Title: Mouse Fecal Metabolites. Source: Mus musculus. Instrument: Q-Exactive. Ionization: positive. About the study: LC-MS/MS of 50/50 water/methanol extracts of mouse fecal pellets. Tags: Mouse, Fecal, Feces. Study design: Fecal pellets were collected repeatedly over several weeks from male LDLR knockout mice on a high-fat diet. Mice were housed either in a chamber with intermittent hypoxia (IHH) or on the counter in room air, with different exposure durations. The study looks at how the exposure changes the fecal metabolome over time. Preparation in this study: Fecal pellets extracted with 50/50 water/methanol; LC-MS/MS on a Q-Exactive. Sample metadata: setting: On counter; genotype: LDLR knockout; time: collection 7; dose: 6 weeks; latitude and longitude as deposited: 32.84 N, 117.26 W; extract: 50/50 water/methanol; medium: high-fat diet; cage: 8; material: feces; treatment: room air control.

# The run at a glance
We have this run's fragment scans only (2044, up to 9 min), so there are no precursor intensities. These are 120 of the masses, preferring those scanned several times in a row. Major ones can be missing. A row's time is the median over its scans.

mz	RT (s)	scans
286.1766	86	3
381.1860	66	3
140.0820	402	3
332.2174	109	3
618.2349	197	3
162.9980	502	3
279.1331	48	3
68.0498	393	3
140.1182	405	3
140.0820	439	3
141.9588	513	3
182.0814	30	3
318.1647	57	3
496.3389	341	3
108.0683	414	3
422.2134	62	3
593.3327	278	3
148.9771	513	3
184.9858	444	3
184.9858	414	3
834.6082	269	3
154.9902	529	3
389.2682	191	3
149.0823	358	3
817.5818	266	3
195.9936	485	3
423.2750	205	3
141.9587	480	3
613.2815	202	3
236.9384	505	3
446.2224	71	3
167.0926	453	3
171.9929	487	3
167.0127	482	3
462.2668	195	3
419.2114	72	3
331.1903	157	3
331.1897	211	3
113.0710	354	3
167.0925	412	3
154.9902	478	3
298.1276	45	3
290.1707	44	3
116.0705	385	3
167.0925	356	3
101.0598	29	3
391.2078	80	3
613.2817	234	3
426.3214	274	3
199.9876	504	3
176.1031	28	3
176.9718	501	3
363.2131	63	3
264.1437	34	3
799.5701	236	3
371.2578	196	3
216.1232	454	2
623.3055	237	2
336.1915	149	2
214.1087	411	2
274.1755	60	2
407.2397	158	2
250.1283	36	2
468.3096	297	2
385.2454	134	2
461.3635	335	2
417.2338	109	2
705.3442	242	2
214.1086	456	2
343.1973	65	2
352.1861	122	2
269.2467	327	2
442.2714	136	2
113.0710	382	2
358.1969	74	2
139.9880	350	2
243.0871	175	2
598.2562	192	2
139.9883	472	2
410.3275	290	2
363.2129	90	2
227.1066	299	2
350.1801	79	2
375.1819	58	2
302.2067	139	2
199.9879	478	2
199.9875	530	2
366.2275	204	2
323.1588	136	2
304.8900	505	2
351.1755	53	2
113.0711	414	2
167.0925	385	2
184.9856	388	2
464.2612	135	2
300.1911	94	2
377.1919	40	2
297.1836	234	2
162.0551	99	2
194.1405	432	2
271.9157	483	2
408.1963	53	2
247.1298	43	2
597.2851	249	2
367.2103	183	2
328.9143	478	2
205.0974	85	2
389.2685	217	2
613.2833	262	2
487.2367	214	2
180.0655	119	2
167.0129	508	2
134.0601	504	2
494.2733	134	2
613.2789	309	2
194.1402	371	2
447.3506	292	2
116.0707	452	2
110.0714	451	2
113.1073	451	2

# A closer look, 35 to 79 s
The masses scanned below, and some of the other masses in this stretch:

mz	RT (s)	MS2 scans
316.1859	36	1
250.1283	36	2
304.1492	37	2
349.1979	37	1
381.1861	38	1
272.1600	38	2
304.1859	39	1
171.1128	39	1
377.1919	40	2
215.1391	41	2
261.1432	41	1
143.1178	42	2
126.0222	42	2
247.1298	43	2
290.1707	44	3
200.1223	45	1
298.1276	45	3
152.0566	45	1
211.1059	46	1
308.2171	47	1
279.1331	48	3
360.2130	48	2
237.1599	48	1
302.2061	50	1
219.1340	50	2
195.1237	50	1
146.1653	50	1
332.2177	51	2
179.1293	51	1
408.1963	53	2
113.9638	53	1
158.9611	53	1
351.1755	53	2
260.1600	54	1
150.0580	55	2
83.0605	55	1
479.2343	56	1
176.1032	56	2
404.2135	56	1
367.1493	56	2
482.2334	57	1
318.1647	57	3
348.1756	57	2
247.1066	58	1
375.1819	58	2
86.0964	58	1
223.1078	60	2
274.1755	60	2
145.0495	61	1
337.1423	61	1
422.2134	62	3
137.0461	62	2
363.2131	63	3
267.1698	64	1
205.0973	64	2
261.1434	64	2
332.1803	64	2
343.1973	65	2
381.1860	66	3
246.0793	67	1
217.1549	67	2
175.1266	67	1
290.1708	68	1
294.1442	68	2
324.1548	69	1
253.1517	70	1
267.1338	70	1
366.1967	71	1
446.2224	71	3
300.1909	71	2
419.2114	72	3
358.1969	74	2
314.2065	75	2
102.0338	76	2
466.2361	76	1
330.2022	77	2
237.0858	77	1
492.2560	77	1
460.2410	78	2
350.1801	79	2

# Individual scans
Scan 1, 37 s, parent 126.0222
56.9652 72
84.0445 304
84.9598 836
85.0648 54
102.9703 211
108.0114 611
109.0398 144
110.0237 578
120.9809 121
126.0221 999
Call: Likely Taurine, NCCS(=O)(=O)O (C2H7NO3S, [M+H]+). Some main peaks are unassigned, so the spectrum may be mixed.

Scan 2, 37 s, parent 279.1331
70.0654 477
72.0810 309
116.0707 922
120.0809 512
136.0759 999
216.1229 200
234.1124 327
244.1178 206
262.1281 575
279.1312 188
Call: [M+H]+ of C14H18N2O4; probably tyrosyl-proline, NC(Cc1ccc(O)cc1)C(=O)N1CCCC1C(=O)O or a near isomer. Class: Carboxylic acids and derivatives.
Assigned peaks: 279.1312 C14H19N2O4+ (precursor); 234.1124 C13H16NO3+ (CH3NO lost); 136.0759 C8H10NO+ (C6H9NO3 lost); 120.0809 C8H10N+ (C6H9NO4 lost); 116.0707 C5H10NO2+ (C9H9NO2 lost); 72.0810 C4H10N+; 70.0654 C4H8N+
Ranked candidates for C14H18N2O4 [M+H]+: tyrosyl-proline, NC(Cc1ccc(O)cc1)C(=O)N1CCCC1C(=O)O (49%); other (51%)

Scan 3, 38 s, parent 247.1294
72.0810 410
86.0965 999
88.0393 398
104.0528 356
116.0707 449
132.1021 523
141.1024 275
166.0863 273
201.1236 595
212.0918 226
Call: [M+H]+ of C10H18N2O5; a weak lead is H-glu-val-oh, CC(C)C(NC(=O)C(N)CCC(=O)O)C(=O)O or something close to it. A better scan would help confirm this.
Assigned peaks: 212.0918 C10H14NO4+ (H2O + NH3 lost); 201.1236 C9H17N2O3+ (CH2O2 lost); 166.0863 C9H12NO2+; 141.1024 C7H13N2O+ (C3H6O4 lost); 132.1021 C6H14NO2+ (C4H5NO3 lost); 116.0707 C5H10NO2+ (C5H9NO3 lost); 88.0393 C3H6NO2+ (C7H13NO3 lost); 86.0965 C5H12N+ (C5H7NO5 lost); 72.0810 C4H10N+ (C6H9NO5 lost)
Ranked candidates for C10H18N2O5 [M+H]+: H-glu-val-oh, CC(C)C(NC(=O)C(N)CCC(=O)O)C(=O)O (38%); gamma-glutamylvaline, CC(C)C(NC(=O)CCC(N)C(=O)O)C(=O)O (10%); other (52%)

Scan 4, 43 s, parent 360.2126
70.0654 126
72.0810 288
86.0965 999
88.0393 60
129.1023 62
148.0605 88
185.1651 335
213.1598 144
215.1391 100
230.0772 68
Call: C16H30N3O6+; most likely C16H29N3O6 as [M+H]+. No structure assigned. A better scan would help confirm this.
Assigned peaks: 230.0772 C8H12N3O5+ (C8H18O lost); 215.1391 C10H19N2O3+ (C6H11NO3 lost); 213.1598 C11H21N2O2+ (C5H9NO4 lost); 185.1651 C10H21N2O+ (C6H9NO5 lost); 148.0605 C5H10NO4+; 129.1023 C6H13N2O+; 88.0393 C3H6NO2+; 86.0965 C5H12N+; 72.0810 C4H10N+; 70.0654 C4H8N+
Ranked candidates for C16H29N3O6 [M+H]+: Val-Ile-Glu, CCC(C)C(NC(=O)C(N)C(C)C)C(=O)NC(CCC(=O)O)C(=O)O (5%); Leu-Val-Glu, CC(C)CC(N)C(=O)NC(C(=O)NC(CCC(=O)O)C(=O)O)C(C)C (4%); Ile-Val-Glu, CCC(C)C(N)C(=O)NC(C(=O)NC(CCC(=O)O)C(=O)O)C(C)C (3%); other (88%)

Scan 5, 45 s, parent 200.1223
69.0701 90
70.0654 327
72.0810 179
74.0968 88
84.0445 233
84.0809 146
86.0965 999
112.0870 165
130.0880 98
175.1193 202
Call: Small ions: 86.0965 C5H12N+, 84.0809 C5H10N+, 74.0968 C4H12N+, 72.0810 C4H10N+, 70.0654 C4H8N+, 69.0701 C5H9+.

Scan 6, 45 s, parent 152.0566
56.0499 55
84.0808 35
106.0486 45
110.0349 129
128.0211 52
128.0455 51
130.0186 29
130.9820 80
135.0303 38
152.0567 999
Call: The ion is C5H6N5O+.

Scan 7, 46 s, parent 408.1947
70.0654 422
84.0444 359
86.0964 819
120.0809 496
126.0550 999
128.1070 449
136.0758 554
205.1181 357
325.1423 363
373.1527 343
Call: Ion formula probably C16H30N3O9+. A better scan would help confirm this.
Assigned peaks: 205.1181 C8H17N2O4+; 136.0758 C8H10NO+; 128.1070 C7H14NO+; 126.0550 C6H8NO2+; 120.0809 C8H10N+; 86.0964 C5H12N+; 84.0444 C4H6NO+; 70.0654 C4H8N+

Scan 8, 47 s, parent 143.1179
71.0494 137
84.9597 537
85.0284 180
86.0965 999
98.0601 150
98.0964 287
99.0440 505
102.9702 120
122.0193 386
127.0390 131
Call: Ion formula probably C7H15N2O+. Possibly formed in the source. Some main peaks are unassigned, so the spectrum may be mixed.

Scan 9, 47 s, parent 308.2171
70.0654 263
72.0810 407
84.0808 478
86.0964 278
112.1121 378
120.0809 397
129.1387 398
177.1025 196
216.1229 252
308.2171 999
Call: Ion formula probably C13H30N3O5+.
Assigned peaks: 308.2171 C13H30N3O5+ (precursor); 216.1229 C10H18NO4+; 177.1025 C10H13N2O+; 129.1387 C7H17N2+ (C6H13NO5 lost); 120.0809 C8H10N+; 112.1121 C7H14N+ (C6H16N2O5 lost); 86.0964 C5H12N+; 84.0808 C5H10N+; 72.0810 C4H10N+; 70.0654 C4H8N+
Ranked candidates for C13H29N3O5 [M+H]+: NCCCNCCCCNCC(=O)C(O)C(O)C(O)CO (in silico) (12%); other (88%)

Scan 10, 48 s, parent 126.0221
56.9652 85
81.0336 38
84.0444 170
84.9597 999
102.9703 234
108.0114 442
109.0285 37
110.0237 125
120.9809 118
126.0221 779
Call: The ion is C2H8NO3S+. Some main peaks are unassigned, so the spectrum may be mixed.

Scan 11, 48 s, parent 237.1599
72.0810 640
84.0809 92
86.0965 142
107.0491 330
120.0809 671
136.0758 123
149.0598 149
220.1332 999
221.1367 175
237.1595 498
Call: [M+H]+ of C13H20N2O2; best candidate, uncertain: N-(4-aminobutyl)-3-(4-hydroxyphenyl)propanimidic acid, NCCCCNC(=O)CCc1ccc(O)cc1.
Assigned peaks: 237.1595 C13H21N2O2+ (precursor); 220.1332 C13H18NO2+ (NH3 lost); 149.0598 C9H9O2+ (C4H12N2 lost); 136.0758 C8H10NO+ (C5H11NO lost); 120.0809 C8H10N+ (C5H11NO2 lost); 107.0491 C7H7O+ (C6H14N2O lost); 86.0965 C5H12N+ (C8H9NO2 lost); 84.0809 C5H10N+ (C8H11NO2 lost); 72.0810 C4H10N+ (C9H11NO2 lost)
Ranked candidates for C13H20N2O2 [M+H]+: N-(4-aminobutyl)-3-(4-hydroxyphenyl)propanimidic acid, NCCCCNC(=O)CCc1ccc(O)cc1 (63%); N-(4-aminobutyl)-3-(2-hydroxyphenyl)propanamide, NCCCCNC(=O)CCc1ccccc1O (5%); other (32%)

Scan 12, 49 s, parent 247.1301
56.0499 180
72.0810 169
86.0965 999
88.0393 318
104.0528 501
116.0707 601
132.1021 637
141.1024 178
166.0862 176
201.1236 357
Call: [M+H]+ of C10H18N2O5; a weak lead is Asp-Ile, CCC(C)C(NC(=O)C(N)CC(=O)O)C(=O)O or something close to it.
Assigned peaks: 201.1236 C9H17N2O3+ (CH2O2 lost); 166.0862 C9H12NO2+; 141.1024 C7H13N2O+ (C3H6O4 lost); 132.1021 C6H14NO2+ (C4H5NO3 lost); 116.0707 C5H10NO2+ (C5H9NO3 lost); 88.0393 C3H6NO2+ (C7H13NO3 lost); 86.0965 C5H12N+ (C5H7NO5 lost); 72.0810 C4H10N+ (C6H9NO5 lost); 56.0499 C3H6N+ (C7H13NO5 lost)

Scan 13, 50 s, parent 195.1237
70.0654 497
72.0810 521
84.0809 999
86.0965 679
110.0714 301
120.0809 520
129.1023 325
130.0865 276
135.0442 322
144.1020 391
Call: Small ions: 120.0809 C8H10N+, 86.0965 C5H12N+, 84.0809 C5H10N+, 72.0810 C4H10N+, 70.0654 C4H8N+.

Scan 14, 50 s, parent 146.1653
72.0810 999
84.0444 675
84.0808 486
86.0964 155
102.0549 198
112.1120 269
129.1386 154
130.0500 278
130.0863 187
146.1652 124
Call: spermidine, NCCCCNCCCN; C7H19N3, [M+H]+. No standard was run. Some main peaks are unassigned, so the spectrum may be mixed.

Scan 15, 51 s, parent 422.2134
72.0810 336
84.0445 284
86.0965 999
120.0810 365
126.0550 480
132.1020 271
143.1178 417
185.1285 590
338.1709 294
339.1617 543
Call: Ion formula probably C17H32N3O9+. Another ion of the same compound would help confirm this.
Assigned peaks: 338.1709 C16H24N3O5+; 185.1285 C9H17N2O2+; 143.1178 C7H15N2O+; 132.1020 C6H14NO2+; 126.0550 C6H8NO2+; 120.0810 C8H10N+; 86.0965 C5H12N+; 84.0445 C4H6NO+; 72.0810 C4H10N+

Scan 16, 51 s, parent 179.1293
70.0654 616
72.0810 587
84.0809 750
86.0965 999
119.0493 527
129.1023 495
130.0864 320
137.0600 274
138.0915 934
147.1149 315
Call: Ion formula probably C9H15N4+. The call may need more than this one scan.

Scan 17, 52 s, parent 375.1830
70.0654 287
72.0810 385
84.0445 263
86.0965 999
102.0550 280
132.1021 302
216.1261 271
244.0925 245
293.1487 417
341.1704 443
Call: Small ions: 102.0550 C4H8NO2+, 86.0965 C5H12N+, 84.0445 C4H6NO+, 72.0810 C4H10N+, 70.0654 C4H8N+.

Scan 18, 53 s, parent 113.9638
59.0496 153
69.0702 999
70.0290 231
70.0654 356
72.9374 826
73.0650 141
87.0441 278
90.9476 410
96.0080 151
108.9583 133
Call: Likely iron adduct ion: FeC2H4NO+. A better scan would help confirm this.

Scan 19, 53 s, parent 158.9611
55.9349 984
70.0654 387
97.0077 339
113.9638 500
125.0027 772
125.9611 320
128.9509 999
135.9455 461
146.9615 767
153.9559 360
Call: Likely inorganic or metal-containing ion.

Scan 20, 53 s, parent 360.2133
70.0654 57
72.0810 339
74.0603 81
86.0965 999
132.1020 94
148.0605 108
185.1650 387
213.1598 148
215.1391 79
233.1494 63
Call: [M+H]+ of C16H29N3O6; a weak lead is Leu-Val-Glu, CC(C)CC(N)C(=O)NC(C(=O)NC(CCC(=O)O)C(=O)O)C(C)C or something close to it. Class: Polypeptides.
Assigned peaks: 233.1494 C10H21N2O4+ (C6H9NO2 lost); 215.1391 C10H19N2O3+ (C6H11NO3 lost); 213.1598 C11H21N2O2+ (C5H9NO4 lost); 185.1650 C10H21N2O+ (C6H9NO5 lost); 148.0605 C5H10NO4+; 132.1020 C6H14NO2+; 86.0965 C5H12N+; 74.0603 C3H8NO+; 72.0810 C4H10N+; 70.0654 C4H8N+
Ranked candidates for C16H29N3O6 [M+H]+: Leu-Val-Glu, CC(C)CC(N)C(=O)NC(C(=O)NC(CCC(=O)O)C(=O)O)C(C)C (8%); Val-Leu-Glu, CC(C)CC(NC(=O)C(N)C(C)C)C(=O)NC(CCC(=O)O)C(=O)O (6%); other (86%)

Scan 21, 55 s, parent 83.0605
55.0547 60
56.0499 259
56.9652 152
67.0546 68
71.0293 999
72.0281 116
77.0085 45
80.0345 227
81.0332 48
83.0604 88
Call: Ion formula probably C4H7N2+. The call may need more than this one scan. Some main peaks are unassigned, so the spectrum may be mixed.

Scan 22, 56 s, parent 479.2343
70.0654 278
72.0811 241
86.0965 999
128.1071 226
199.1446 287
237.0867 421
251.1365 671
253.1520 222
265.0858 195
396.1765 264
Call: Small ions: 86.0965 C5H12N+, 72.0811 C4H10N+, 70.0654 C4H8N+.

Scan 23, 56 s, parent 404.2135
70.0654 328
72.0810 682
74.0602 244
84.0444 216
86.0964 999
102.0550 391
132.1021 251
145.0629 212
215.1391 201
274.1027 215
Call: Small ions: 102.0550 C4H8NO2+, 86.0964 C5H12N+, 84.0444 C4H6NO+, 74.0602 C3H8NO+, 72.0810 C4H10N+, 70.0654 C4H8N+.

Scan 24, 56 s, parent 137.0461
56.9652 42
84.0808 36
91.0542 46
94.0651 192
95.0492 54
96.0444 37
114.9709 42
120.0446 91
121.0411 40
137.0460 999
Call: C5H5N4O+; most likely C5H4N4O as [M+H]+. No structure assigned.

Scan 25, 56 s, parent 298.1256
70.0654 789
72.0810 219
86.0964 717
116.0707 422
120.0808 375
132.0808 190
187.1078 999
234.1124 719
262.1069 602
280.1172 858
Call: C14H20NO6+; most likely C14H19NO6 as [M+H]+. No structure assigned.
Assigned peaks: 280.1172 C14H18NO5+ (H2O lost); 262.1069 C14H16NO4+ (2 H2O lost); 234.1124 C13H16NO3+ (CH2O2 + H2O lost); 132.0808 C9H10N+ (C5H10O6 lost); 120.0808 C8H10N+ (C6H10O6 lost); 116.0707 C5H10NO2+ (C9H10O4 lost); 86.0964 C5H12N+; 72.0810 C4H10N+; 70.0654 C4H8N+
Ranked candidates for C14H19NO6 [M+H]+: O=C(O)C(Cc1ccccc1)NCC1(O)OCC(O)C1O (25%); O=C(O)C(Cc1ccccc1)NCC(=O)C(O)C(O)CO (9%); other (66%)

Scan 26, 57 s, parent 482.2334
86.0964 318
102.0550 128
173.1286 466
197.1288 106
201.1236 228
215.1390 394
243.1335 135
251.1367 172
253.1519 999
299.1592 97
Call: Ion formula probably C19H36N3O11+.
Assigned peaks: 299.1592 C14H23N2O5+ (C5H13NO6 lost); 243.1335 C11H19N2O4+; 215.1390 C10H19N2O3+; 201.1236 C9H17N2O3+; 197.1288 C10H17N2O2+; 173.1286 C8H17N2O2+; 102.0550 C4H8NO2+; 86.0964 C5H12N+

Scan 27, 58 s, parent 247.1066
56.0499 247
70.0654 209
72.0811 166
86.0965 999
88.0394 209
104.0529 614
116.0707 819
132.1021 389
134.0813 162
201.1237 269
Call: Small ions: 116.0707 C5H10NO2+, 88.0394 C3H6NO2+, 86.0965 C5H12N+, 72.0811 C4H10N+, 70.0654 C4H8N+, 56.0499 C3H6N+.

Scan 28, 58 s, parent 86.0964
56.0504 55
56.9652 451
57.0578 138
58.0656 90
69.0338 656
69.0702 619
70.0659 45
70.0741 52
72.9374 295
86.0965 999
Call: C5H12N+; most likely C5H11N as [M+H]+. No structure assigned.

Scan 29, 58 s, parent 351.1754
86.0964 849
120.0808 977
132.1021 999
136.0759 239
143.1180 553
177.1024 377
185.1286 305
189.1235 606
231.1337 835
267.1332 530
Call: C14H27N2O8+; most likely C14H26N2O8 as [M+H]+. No structure assigned.
Assigned peaks: 267.1332 C13H19N2O4+; 231.1337 C10H19N2O4+ (C4H8O4 lost); 189.1235 C8H17N2O3+ (C6H10O5 lost); 185.1286 C9H17N2O2+ (C5H10O6 lost); 177.1024 C10H13N2O+; 143.1180 C7H15N2O+; 136.0759 C8H10NO+; 132.1021 C6H14NO2+; 120.0808 C8H10N+; 86.0964 C5H12N+

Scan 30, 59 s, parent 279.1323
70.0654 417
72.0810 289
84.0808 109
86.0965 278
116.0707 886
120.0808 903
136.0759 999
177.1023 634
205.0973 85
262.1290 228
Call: C14H19N2O4+; most likely C14H18N2O4 as [M+H]+. No structure assigned. A better scan would help confirm this.
Assigned peaks: 205.0973 C11H13N2O2+ (C3H6O2 lost); 177.1023 C10H13N2O+ (C4H6O3 lost); 136.0759 C8H10NO+ (C6H9NO3 lost); 120.0808 C8H10N+ (C6H9NO4 lost); 116.0707 C5H10NO2+ (C9H9NO2 lost); 86.0965 C5H12N+ (C9H7NO4 lost); 84.0808 C5H10N+ (C9H9NO4 lost); 72.0810 C4H10N+; 70.0654 C4H8N+
Ranked candidates for C14H18N2O4 [M+H]+: tyrosyl-proline, NC(Cc1ccc(O)cc1)C(=O)N1CCCC1C(=O)O (24%); other (76%)

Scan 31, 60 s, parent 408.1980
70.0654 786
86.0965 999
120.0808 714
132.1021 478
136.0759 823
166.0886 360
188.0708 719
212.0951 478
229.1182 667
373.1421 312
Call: C16H30N3O9+; most likely C16H29N3O9 as [M+H]+. No structure assigned. A better scan would help confirm this.
Assigned peaks: 229.1182 C10H17N2O4+ (C6H13NO5 lost); 212.0951 C13H12N2O+•; 188.0708 C11H10NO2+; 136.0759 C8H10NO+; 132.1021 C6H14NO2+; 120.0808 C8H10N+; 86.0965 C5H12N+; 70.0654 C4H8N+

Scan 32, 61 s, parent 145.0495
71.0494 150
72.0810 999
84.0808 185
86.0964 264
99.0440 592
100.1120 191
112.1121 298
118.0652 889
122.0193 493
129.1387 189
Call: Losses from the precursor: CH2O2 to 99.0440, C2H2O3 to 71.0494.

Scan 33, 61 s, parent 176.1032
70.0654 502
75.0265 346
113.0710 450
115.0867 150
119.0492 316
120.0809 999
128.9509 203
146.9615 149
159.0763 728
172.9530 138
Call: The ion is C6H14N3O3+.

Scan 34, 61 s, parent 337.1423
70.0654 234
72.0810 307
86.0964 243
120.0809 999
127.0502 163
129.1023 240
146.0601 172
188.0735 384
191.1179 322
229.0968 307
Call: Small ions: 120.0809 C8H10N+, 86.0964 C5H12N+, 72.0810 C4H10N+, 70.0654 C4H8N+. Formula candidates: C13H25N2O6S+, score 0.48.

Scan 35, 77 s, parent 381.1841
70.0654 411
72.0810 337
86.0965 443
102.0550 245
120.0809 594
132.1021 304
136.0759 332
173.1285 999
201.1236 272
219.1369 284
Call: C15H29N2O9+; most likely C15H28N2O9 as [M+H]+. No structure assigned. A better scan would help confirm this.
Assigned peaks: 219.1369 C14H19O2+; 201.1236 C9H17N2O3+ (C6H12O6 lost); 173.1285 C8H17N2O2+; 136.0759 C8H10NO+; 132.1021 C6H14NO2+; 120.0809 C8H10N+; 102.0550 C4H8NO2+; 86.0965 C5H12N+; 72.0810 C4H10N+; 70.0654 C4H8N+

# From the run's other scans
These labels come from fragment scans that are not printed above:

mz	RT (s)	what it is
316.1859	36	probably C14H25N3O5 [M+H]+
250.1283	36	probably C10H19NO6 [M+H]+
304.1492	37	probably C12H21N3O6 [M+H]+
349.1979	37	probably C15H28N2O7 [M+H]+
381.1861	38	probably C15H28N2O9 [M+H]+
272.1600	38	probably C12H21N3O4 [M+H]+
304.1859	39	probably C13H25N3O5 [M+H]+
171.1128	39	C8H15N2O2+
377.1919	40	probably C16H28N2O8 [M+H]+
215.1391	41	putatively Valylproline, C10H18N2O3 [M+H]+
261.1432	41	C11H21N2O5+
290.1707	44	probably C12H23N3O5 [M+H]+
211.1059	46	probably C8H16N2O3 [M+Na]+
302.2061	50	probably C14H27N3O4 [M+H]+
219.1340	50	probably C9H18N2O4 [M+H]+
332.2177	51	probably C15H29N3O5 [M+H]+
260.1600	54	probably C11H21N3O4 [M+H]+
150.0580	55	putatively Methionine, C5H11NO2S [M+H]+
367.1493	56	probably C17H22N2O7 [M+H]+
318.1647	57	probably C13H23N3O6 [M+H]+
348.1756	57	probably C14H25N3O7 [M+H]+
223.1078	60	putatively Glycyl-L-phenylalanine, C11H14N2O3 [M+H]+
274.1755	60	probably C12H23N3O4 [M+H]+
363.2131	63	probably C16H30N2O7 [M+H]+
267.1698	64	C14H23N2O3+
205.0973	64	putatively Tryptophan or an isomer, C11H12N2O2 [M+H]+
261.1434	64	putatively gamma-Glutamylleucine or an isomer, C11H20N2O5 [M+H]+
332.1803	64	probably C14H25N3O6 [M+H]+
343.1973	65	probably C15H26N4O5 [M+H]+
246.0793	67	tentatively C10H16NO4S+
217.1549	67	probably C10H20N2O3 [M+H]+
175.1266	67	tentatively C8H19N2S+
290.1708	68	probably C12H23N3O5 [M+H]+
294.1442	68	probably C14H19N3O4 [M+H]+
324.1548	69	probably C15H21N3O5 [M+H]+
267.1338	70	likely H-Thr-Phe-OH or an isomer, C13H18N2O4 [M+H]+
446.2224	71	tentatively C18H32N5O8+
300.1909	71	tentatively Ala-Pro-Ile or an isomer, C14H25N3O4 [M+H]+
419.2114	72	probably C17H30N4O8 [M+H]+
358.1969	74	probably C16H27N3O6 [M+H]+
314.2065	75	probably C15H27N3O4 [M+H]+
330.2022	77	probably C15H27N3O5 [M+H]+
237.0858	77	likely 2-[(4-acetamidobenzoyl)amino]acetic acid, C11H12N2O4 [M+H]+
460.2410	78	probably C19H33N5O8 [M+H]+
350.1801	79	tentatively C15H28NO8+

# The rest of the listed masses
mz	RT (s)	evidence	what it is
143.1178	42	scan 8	tentatively C7H15N2O+ (the spectrum may be mixed)
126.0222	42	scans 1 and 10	likely Taurine, C2H7NO3S [M+H]+ (the spectrum may be mixed)
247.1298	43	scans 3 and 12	tentatively H-glu-val-oh or an isomer, C10H18N2O5 [M+H]+
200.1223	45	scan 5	unknown
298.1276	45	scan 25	probably C14H19NO6 [M+H]+
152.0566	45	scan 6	probably C5H6N5O+
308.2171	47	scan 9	tentatively C13H30N3O5+
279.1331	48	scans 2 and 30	likely tyrosyl-proline or an isomer, C14H18N2O4 [M+H]+
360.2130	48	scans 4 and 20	tentatively Leu-Val-Glu or an isomer, C16H29N3O6 [M+H]+
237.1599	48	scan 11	tentatively N-(4-aminobutyl)-3-(4-hydroxyphenyl)propanimidic acid, C13H20N2O2 [M+H]+
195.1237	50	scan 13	unknown
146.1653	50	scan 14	likely spermidine, C7H19N3 [M+H]+ (the spectrum may be mixed)
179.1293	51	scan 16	tentatively C9H15N4+
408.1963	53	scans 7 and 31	probably C16H29N3O9 [M+H]+
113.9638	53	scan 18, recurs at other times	probably an iron adduct ion (perhaps background, or a peak's tail)
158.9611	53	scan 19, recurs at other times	probably an inorganic or metal-containing ion (perhaps background, or a peak's tail)
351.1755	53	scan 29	probably C14H26N2O8 [M+H]+
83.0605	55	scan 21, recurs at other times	tentatively C4H7N2+ (the spectrum may be mixed) (perhaps background, or a peak's tail)
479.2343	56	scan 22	unknown
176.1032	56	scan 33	probably C6H14N3O3+
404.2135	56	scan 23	unknown
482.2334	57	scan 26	tentatively C19H36N3O11+
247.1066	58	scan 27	unknown
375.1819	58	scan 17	unknown
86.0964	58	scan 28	probably C5H11N [M+H]+
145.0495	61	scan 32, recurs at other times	unknown (perhaps background, or a peak's tail)
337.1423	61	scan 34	unknown
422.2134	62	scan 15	tentatively C17H32N3O9+
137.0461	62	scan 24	probably C5H4N4O [M+H]+
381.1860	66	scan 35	probably C15H28N2O9 [M+H]+
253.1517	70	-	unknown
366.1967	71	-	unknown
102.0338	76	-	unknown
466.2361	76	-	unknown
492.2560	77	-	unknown